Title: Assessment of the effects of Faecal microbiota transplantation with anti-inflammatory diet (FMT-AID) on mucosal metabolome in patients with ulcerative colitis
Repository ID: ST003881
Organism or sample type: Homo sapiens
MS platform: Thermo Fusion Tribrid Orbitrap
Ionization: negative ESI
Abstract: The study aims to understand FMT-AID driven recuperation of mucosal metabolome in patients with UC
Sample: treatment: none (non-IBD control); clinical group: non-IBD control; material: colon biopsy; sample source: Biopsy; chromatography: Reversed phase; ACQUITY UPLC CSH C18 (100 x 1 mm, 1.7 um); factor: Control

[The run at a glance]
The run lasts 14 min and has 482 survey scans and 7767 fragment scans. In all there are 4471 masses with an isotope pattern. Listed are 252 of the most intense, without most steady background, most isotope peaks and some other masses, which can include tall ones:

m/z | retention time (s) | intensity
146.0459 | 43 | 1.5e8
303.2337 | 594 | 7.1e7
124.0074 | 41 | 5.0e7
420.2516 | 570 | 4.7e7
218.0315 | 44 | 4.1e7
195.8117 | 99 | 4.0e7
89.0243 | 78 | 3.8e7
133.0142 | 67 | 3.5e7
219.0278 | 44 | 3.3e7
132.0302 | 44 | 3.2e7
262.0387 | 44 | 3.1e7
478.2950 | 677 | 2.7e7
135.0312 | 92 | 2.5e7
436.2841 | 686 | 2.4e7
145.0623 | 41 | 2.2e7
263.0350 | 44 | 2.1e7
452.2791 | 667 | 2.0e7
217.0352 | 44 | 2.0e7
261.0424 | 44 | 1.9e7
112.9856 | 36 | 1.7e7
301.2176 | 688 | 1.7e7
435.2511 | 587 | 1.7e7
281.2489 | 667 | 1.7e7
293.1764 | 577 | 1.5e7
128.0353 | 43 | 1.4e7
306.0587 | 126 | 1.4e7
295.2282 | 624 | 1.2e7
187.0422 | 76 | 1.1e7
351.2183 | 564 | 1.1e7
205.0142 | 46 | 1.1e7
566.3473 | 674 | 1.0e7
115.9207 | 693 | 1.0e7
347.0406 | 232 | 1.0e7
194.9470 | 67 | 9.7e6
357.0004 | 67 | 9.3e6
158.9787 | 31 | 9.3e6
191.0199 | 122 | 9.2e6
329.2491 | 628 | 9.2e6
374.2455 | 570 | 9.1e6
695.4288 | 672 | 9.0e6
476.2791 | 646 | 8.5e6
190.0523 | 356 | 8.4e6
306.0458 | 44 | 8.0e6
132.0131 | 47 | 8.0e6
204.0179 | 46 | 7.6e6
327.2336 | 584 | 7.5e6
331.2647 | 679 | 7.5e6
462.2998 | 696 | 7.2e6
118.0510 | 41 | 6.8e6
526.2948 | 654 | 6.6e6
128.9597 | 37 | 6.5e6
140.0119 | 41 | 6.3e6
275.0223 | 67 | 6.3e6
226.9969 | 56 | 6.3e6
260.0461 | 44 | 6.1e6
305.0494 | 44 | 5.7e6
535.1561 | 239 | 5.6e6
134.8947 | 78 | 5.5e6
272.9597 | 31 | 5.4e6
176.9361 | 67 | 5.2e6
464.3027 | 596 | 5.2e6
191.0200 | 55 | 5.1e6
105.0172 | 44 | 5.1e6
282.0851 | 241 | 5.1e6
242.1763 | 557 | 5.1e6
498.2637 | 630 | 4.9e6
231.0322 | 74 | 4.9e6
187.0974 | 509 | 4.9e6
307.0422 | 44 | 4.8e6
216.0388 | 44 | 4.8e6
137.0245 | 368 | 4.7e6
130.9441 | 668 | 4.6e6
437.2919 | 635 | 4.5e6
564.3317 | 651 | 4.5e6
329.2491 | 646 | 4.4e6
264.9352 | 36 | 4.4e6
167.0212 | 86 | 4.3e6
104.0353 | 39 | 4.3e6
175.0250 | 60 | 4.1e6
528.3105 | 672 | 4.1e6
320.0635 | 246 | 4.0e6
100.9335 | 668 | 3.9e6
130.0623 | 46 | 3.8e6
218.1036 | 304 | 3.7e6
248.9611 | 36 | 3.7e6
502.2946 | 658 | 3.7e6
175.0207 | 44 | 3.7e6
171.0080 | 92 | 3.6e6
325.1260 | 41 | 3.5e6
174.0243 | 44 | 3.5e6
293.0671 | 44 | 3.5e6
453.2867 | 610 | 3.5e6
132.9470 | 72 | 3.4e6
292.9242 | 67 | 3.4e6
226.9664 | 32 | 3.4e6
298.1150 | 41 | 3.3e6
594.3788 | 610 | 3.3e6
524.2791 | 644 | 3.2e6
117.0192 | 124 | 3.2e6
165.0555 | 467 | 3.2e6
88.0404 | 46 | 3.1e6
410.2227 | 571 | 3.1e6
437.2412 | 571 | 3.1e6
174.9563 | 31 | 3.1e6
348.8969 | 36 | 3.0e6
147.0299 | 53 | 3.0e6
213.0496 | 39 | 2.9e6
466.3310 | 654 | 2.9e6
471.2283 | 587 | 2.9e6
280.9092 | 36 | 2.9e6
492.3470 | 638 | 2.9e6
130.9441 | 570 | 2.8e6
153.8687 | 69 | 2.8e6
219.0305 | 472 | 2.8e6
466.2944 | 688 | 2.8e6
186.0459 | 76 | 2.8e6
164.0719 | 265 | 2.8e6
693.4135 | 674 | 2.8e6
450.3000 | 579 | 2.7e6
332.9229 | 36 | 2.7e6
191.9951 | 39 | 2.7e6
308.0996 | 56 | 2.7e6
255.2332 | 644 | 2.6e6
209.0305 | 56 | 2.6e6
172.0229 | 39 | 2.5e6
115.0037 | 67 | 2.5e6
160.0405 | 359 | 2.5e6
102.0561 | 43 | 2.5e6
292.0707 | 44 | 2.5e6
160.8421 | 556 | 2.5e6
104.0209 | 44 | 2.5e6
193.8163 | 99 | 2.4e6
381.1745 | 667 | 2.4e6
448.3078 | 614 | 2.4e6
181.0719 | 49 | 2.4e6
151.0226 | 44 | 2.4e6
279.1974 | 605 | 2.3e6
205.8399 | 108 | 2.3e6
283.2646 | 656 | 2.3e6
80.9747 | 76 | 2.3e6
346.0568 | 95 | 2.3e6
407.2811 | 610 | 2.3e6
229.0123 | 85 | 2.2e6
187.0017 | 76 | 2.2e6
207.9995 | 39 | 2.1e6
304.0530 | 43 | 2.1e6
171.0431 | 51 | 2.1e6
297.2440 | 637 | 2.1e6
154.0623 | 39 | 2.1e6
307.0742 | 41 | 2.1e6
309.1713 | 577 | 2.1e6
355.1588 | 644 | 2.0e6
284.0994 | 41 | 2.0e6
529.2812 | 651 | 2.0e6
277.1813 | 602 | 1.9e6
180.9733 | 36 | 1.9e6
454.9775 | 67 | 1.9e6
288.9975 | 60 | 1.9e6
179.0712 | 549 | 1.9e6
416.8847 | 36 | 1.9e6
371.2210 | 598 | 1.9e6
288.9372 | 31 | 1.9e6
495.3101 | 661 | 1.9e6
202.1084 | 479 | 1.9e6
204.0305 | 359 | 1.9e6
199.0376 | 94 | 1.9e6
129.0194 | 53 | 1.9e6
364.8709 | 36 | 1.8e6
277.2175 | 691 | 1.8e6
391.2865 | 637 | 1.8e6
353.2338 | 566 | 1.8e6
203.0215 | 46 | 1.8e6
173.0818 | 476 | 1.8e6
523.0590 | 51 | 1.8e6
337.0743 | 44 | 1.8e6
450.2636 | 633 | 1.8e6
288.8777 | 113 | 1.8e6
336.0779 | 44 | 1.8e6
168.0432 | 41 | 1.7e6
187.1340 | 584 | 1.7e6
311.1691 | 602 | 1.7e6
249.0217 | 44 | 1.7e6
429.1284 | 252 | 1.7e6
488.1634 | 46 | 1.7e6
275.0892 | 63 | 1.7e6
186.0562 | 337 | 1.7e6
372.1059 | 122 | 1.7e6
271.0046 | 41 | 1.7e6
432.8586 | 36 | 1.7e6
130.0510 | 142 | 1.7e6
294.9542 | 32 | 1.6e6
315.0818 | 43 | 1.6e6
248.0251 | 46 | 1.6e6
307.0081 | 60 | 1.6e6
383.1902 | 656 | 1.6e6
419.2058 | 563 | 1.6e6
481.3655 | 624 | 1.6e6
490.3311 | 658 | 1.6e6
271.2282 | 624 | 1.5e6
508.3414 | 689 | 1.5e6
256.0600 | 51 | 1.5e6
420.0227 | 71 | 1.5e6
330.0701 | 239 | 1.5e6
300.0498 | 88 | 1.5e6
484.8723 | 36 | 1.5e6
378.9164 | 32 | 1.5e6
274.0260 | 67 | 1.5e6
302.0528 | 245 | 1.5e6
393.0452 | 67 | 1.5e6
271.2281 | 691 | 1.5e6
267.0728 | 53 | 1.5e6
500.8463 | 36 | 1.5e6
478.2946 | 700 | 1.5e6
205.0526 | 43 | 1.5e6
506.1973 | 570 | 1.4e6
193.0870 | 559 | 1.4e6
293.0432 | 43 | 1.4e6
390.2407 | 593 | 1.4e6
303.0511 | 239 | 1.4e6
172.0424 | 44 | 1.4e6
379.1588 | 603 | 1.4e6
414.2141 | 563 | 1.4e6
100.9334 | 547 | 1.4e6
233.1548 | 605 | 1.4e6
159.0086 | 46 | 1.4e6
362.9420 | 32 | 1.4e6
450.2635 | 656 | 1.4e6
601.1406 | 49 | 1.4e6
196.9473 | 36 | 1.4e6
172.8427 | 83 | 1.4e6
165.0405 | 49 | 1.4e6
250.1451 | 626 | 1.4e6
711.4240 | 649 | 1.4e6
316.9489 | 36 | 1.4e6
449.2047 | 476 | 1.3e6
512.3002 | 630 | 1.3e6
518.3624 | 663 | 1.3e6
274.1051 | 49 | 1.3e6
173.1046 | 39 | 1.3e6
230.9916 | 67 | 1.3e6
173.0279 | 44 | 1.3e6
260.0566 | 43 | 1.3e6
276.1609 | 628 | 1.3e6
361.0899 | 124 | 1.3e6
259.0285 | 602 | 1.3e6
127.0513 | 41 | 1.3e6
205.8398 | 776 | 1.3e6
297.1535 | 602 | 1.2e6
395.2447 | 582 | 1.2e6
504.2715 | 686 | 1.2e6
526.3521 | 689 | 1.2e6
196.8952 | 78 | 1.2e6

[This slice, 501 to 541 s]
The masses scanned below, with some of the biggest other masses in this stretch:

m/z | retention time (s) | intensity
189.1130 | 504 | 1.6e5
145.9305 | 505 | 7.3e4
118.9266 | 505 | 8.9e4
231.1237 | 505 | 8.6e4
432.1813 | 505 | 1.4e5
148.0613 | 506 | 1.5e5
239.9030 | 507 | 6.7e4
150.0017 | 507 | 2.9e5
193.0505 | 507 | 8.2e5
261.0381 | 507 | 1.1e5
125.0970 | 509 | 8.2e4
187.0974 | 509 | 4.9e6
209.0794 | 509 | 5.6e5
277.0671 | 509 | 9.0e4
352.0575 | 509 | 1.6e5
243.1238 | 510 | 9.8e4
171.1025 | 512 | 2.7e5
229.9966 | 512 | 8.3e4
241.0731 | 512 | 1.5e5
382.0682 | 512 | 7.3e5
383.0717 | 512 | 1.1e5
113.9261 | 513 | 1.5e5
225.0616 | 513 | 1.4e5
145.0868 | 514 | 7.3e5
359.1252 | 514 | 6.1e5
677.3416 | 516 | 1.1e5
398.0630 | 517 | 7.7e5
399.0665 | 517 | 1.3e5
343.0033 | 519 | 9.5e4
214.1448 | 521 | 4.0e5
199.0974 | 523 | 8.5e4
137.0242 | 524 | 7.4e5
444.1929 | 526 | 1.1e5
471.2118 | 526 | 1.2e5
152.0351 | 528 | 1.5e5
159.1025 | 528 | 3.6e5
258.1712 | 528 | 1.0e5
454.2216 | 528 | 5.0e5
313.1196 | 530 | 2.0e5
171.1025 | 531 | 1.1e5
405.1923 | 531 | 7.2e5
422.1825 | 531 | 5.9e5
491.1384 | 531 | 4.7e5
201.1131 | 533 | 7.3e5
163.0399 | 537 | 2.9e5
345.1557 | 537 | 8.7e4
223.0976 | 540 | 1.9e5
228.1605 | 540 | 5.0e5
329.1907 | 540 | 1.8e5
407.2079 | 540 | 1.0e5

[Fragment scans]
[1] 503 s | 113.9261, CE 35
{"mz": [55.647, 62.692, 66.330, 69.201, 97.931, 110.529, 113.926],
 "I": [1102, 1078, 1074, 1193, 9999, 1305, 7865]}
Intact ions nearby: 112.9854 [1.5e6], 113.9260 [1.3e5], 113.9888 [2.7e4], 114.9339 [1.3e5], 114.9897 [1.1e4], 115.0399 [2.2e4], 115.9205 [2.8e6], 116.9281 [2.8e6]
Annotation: Likely inorganic or metal-containing ion. A better scan would help confirm this. Estimated probability 0.78.

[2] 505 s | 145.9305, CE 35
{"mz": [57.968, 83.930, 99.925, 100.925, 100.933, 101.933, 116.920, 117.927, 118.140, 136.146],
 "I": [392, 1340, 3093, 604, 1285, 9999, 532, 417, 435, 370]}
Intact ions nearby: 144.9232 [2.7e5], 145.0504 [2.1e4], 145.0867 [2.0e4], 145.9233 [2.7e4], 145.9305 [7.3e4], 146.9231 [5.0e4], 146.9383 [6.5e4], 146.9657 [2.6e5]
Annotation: Likely inorganic or metal-containing ion. Estimated probability 0.80.

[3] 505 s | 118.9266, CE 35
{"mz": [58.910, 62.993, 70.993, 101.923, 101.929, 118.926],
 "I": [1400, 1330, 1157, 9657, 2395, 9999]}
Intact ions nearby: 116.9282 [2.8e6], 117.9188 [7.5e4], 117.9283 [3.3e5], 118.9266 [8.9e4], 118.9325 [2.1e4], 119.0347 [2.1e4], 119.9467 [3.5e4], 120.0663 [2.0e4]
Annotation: Likely inorganic or metal-containing ion. Estimated probability 0.65.

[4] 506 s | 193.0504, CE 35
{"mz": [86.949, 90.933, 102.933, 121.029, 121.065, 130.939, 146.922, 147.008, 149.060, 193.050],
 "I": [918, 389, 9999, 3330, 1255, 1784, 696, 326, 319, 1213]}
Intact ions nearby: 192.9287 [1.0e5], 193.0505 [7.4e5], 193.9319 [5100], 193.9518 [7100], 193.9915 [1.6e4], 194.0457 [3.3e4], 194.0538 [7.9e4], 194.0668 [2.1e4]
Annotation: Fragment formulas: 121.065 C8H9O-, 121.029 C7H5O2-. Ion formula probably C10H9O4-. Much of the strong signal is not assigned to this ion.

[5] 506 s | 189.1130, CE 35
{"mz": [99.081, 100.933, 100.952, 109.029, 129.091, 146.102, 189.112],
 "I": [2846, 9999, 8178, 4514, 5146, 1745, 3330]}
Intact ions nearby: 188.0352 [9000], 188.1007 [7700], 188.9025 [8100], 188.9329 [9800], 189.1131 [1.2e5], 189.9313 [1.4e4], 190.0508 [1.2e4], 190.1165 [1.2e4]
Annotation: The ion is C9H17O4-. A better scan would help confirm this. Much of the strong signal is not assigned to this ion.

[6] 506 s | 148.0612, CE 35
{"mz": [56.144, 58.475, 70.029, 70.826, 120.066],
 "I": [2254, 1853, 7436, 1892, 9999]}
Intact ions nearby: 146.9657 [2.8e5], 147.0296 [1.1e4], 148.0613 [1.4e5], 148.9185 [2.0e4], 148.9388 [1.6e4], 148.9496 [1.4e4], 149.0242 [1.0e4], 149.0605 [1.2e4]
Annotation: Ion formula probably C5H10NO4-. Estimated probability 0.64.
Possible structures for C5H11NO4 [M-H]- (probability):
N-[1,3-dihydroxy-2-(hydroxymethyl)propan-2-yl]formamide, O=CNC(CO)(CO)CO 0.19
N-(2,3,4-trihydroxybutyl)formamide, O=CNCC(O)C(O)CO 0.04
other 0.77

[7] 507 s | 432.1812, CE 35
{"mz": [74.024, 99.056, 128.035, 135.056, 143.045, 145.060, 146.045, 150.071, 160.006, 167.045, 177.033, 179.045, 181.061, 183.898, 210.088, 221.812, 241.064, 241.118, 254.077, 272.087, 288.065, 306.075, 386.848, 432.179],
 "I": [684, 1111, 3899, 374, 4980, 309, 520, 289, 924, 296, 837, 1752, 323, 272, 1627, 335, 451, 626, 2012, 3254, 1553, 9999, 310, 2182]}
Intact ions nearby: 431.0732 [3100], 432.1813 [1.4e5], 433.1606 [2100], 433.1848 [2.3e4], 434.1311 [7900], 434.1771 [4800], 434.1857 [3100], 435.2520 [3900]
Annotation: Likely formula C18H31N3O7S ([M-H]-, ion C18H30N3O7S-). Estimated probability 0.94. Class: Carboxylic acids and derivatives.
Possible structures for C18H31N3O7S [M-H]- (probability):
CCCCCC(CC=O)SCC(NC(=O)CCC(N)C(=O)O)C(=O)NCC(=O)O 0.11
CCCCCC(=O)CCSCC(NC(=O)CCC(N)C(=O)O)C(=O)NCC(=O)O (in silico) 0.11
other 0.78

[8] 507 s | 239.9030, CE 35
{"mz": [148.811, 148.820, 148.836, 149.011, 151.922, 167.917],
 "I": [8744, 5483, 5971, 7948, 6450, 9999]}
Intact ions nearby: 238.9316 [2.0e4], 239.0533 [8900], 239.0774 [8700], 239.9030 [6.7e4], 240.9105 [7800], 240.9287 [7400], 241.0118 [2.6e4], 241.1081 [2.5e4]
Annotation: Likely inorganic or metal-containing ion. Estimated probability 0.65.

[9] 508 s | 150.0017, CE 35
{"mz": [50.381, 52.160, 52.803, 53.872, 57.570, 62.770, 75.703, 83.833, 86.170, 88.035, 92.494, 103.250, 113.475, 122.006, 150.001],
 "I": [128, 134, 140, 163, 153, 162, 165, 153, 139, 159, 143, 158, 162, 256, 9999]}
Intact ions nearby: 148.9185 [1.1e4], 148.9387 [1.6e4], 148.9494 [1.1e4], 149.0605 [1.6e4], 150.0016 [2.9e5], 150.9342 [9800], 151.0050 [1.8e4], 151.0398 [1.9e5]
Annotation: The ion is C7H4NOS-. Possibly formed in the source.

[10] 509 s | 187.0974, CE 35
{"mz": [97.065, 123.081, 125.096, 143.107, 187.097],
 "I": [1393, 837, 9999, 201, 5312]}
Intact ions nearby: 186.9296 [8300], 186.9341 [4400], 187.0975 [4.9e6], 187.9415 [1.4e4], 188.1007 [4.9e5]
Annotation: Azelaic acid, O=C(O)CCCCCCCC(=O)O; C9H16O4, [M-H]-. No standard was run. Estimated probability 0.91. Class: Fatty Acyls.
Possible structures for C9H16O4 [M-H]- (probability):
Azelaic acid, O=C(O)CCCCCCCC(=O)O 0.91
other 0.09

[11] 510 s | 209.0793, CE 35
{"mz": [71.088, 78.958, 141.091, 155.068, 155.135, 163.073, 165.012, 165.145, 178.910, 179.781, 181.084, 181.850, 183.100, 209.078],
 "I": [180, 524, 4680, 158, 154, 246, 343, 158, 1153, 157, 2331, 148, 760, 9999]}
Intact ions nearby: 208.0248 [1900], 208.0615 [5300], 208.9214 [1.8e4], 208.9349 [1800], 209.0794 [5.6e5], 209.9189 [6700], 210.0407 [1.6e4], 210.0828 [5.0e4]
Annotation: Comes out with scan 10, and the two masses fit one molecule, C9H16O4, as [M-H]- there and [M+Na-2H]- here. So this ion is probably C9H14NaO4-.

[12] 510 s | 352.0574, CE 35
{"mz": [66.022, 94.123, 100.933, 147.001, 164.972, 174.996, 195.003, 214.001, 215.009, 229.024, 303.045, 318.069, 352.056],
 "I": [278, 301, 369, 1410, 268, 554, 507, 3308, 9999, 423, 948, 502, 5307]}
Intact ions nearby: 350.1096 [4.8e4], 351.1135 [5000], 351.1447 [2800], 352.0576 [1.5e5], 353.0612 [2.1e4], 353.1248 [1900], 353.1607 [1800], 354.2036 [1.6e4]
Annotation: Peaks explained: 318.069 C15H10F2N3O3-, 215.009 C8H5F2N2OS-. Level 2: 4'-O-Demethyl pantoprazole sulfide | C15H13F2N3O3S | [M-H]- | c1cc2nc(SCc3[nH]ccc(=O)c3OC)[nH]c2cc1OC(F)F

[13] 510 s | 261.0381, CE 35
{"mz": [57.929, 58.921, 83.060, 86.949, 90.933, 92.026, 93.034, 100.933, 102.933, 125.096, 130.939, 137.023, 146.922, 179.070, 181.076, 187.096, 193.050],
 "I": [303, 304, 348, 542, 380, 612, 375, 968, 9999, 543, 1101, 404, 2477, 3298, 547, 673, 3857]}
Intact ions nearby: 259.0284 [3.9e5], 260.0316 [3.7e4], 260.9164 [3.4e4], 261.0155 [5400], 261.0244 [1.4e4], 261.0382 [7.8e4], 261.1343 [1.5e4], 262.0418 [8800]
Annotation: Likely inorganic or metal-containing ion. Estimated probability 0.80.

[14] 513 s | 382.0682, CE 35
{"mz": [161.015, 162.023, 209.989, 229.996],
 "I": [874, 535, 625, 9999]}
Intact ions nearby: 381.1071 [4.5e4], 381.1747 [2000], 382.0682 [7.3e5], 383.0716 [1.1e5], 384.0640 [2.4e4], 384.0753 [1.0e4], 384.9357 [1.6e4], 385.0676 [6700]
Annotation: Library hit: Pantoprazole; C16H15F2N3O4S; [M-H]-; COc1ccnc(CS(=O)c2nc3cc(OC(F)F)ccc3[nH]2)c1OC. Compound class: Benzimidazoles.

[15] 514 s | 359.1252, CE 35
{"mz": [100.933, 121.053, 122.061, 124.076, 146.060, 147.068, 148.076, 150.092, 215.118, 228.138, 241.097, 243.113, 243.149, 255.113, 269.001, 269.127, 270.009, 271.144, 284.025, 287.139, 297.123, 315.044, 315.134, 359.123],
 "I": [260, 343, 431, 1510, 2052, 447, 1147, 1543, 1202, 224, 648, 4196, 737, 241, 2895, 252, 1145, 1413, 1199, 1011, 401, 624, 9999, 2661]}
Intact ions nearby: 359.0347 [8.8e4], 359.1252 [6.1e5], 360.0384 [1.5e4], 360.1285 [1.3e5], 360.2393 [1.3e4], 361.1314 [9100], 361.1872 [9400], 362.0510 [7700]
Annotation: Likely formula C18H20N2O6 ([M-H]-, ion C18H19N2O6-). Estimated probability 0.96. Class: Tetrapyrroles and derivatives.
Possible structures for C18H20N2O6 [M-H]- (probability):
CC1=C(CCC(=O)O)C(=Cc2[nH]c(C=O)c(C)c2CCC(=O)O)NC1=O (in silico) 0.12
other 0.88

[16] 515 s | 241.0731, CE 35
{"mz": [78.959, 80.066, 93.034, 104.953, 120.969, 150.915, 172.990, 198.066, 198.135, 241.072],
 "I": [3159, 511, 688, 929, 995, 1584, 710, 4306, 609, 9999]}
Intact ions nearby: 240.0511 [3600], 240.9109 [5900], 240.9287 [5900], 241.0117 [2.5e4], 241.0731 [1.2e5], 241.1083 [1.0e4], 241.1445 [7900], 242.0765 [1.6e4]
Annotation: The ion is C12H9N4O2-. A better scan would help confirm this.

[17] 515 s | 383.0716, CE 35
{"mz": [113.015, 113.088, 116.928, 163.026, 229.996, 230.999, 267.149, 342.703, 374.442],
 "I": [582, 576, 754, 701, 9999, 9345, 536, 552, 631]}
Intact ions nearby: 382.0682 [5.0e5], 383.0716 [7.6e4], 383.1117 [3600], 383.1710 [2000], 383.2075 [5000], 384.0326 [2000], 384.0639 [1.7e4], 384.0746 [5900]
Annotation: [M-H]- of C16H15F2N3O4S, probably Pantoprazole, COc1ccnc(CS(=O)c2nc3cc(OC(F)F)ccc3[nH]2)c1OC. Estimated probability 0.89. Class: Benzimidazoles. The selected precursor is its M+1 isotope peak.

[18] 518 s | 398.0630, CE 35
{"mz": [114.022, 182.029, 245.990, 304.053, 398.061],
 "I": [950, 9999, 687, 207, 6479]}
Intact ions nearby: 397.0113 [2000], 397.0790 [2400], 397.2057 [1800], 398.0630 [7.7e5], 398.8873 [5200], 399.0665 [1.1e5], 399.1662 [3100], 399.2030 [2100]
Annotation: [M-H]- of C16H15F2N3O5S, probably COc1ccnc(CS(=O)(=O)c2nc3ccc(OC(F)F)cc3[nH]2)c1OC. Estimated probability 0.80. Class: Benzimidazoles.
Possible structures for C16H15F2N3O5S [M-H]- (probability):
COc1ccnc(CS(=O)(=O)c2nc3ccc(OC(F)F)cc3[nH]2)c1OC 0.80
other 0.20

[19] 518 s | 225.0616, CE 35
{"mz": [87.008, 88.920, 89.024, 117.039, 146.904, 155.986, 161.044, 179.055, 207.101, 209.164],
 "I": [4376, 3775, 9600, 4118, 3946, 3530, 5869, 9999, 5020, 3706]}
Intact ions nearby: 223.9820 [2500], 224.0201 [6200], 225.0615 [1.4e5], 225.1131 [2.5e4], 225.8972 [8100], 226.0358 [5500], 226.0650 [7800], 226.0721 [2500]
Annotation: The ion is C7H13O8-. Estimated probability 1.00.

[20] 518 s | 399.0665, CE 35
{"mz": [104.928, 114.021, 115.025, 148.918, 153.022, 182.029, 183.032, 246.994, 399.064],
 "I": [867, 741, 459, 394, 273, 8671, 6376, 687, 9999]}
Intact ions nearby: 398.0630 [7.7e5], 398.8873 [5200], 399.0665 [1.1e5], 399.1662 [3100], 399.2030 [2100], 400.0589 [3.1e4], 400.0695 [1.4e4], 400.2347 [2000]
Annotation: [M-H]- of C16H15F2N3O5S, probably COc1ccnc(CS(=O)(=O)c2nc3ccc(OC(F)F)cc3[nH]2)c1OC. Estimated probability 0.76. Class: Benzimidazoles. The selected precursor is its M+1 isotope peak.

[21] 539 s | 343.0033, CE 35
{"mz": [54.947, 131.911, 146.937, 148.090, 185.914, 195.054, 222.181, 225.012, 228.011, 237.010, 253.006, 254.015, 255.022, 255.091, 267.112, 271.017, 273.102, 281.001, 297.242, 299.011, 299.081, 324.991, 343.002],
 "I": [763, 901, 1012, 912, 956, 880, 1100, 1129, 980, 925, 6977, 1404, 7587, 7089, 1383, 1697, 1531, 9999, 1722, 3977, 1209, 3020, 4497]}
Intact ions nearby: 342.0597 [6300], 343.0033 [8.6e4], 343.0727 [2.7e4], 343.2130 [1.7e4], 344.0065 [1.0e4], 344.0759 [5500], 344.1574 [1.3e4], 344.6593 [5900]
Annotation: Ion formula probably C15H7N2O6S-. Estimated probability 0.56.

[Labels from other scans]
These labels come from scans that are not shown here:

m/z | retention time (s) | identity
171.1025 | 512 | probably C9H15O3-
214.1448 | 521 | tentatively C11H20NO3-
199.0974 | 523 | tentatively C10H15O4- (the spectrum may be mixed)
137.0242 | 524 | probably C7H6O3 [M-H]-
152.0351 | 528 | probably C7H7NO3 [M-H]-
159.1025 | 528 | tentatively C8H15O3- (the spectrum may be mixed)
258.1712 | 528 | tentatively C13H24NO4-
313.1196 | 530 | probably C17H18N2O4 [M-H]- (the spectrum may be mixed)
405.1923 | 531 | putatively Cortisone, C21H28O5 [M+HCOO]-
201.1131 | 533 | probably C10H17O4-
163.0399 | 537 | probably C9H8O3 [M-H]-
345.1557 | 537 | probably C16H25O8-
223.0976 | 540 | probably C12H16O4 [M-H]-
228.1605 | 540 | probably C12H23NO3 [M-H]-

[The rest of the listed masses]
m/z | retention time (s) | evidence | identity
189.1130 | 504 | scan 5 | probably C9H17O4- (the spectrum may be mixed)
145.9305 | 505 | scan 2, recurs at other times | probably an inorganic or metal-containing ion (perhaps background, or a peak's tail)
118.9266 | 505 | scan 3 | probably an inorganic or metal-containing ion
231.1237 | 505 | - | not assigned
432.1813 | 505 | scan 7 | probably C18H31N3O7S [M-H]-
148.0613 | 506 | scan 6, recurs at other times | tentatively C5H10NO4- (perhaps background, or a peak's tail)
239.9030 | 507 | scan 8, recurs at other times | probably an inorganic or metal-containing ion (perhaps background, or a peak's tail)
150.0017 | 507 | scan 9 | probably C7H4NOS-
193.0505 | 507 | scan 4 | tentatively C10H9O4- (the spectrum may be mixed)
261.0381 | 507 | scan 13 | probably an inorganic or metal-containing ion
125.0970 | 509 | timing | probably an in-source fragment of the molecule that gives 187.0974 (Azelaic acid)
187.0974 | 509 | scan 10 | Azelaic acid, C9H16O4 [M-H]-
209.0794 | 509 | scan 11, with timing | probably [M+Na-2H]- of the molecule that gives 187.0974 (Azelaic acid)
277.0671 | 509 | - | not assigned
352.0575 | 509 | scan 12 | putatively 4'-O-Demethyl pantoprazole sulfide, C15H13F2N3O3S [M-H]-
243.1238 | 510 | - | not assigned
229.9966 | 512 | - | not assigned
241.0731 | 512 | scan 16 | probably C12H9N4O2-
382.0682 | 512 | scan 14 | putatively Pantoprazole, C16H15F2N3O4S [M-H]-
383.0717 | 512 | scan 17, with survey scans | probably an isotope peak of 382.0682
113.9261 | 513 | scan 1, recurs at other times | probably an inorganic or metal-containing ion (perhaps background, or a peak's tail)
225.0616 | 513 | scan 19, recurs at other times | C7H13O8- (perhaps background, or a peak's tail)
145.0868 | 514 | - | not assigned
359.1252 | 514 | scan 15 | probably C18H20N2O6 [M-H]-
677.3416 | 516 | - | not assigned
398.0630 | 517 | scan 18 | likely COc1ccnc(CS(=O)(=O)c2nc3ccc(OC(F)F)cc3[nH]2)c1OC, C16H15F2N3O5S [M-H]-
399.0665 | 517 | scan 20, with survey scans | probably an isotope peak of 398.0630
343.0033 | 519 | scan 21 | tentatively C15H7N2O6S-
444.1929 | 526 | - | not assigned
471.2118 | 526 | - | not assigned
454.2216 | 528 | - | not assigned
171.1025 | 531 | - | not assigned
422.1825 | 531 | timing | probably [M+NO3]- of the molecule that gives 405.1923 (putatively Cortisone)
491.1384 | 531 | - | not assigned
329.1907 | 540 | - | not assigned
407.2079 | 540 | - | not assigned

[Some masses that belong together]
- At 509 s, 3 masses probably come from one molecule, Azelaic acid (C9H16O4): 187.0974 [M-H]-, 209.0794 [M+Na-2H]- and 125.0970 fragment.
- At 531 s, 2 masses probably come from one molecule, putatively Cortisone (C21H28O5): 405.1923 [M+HCOO]- and 422.1825 [M+NO3]-.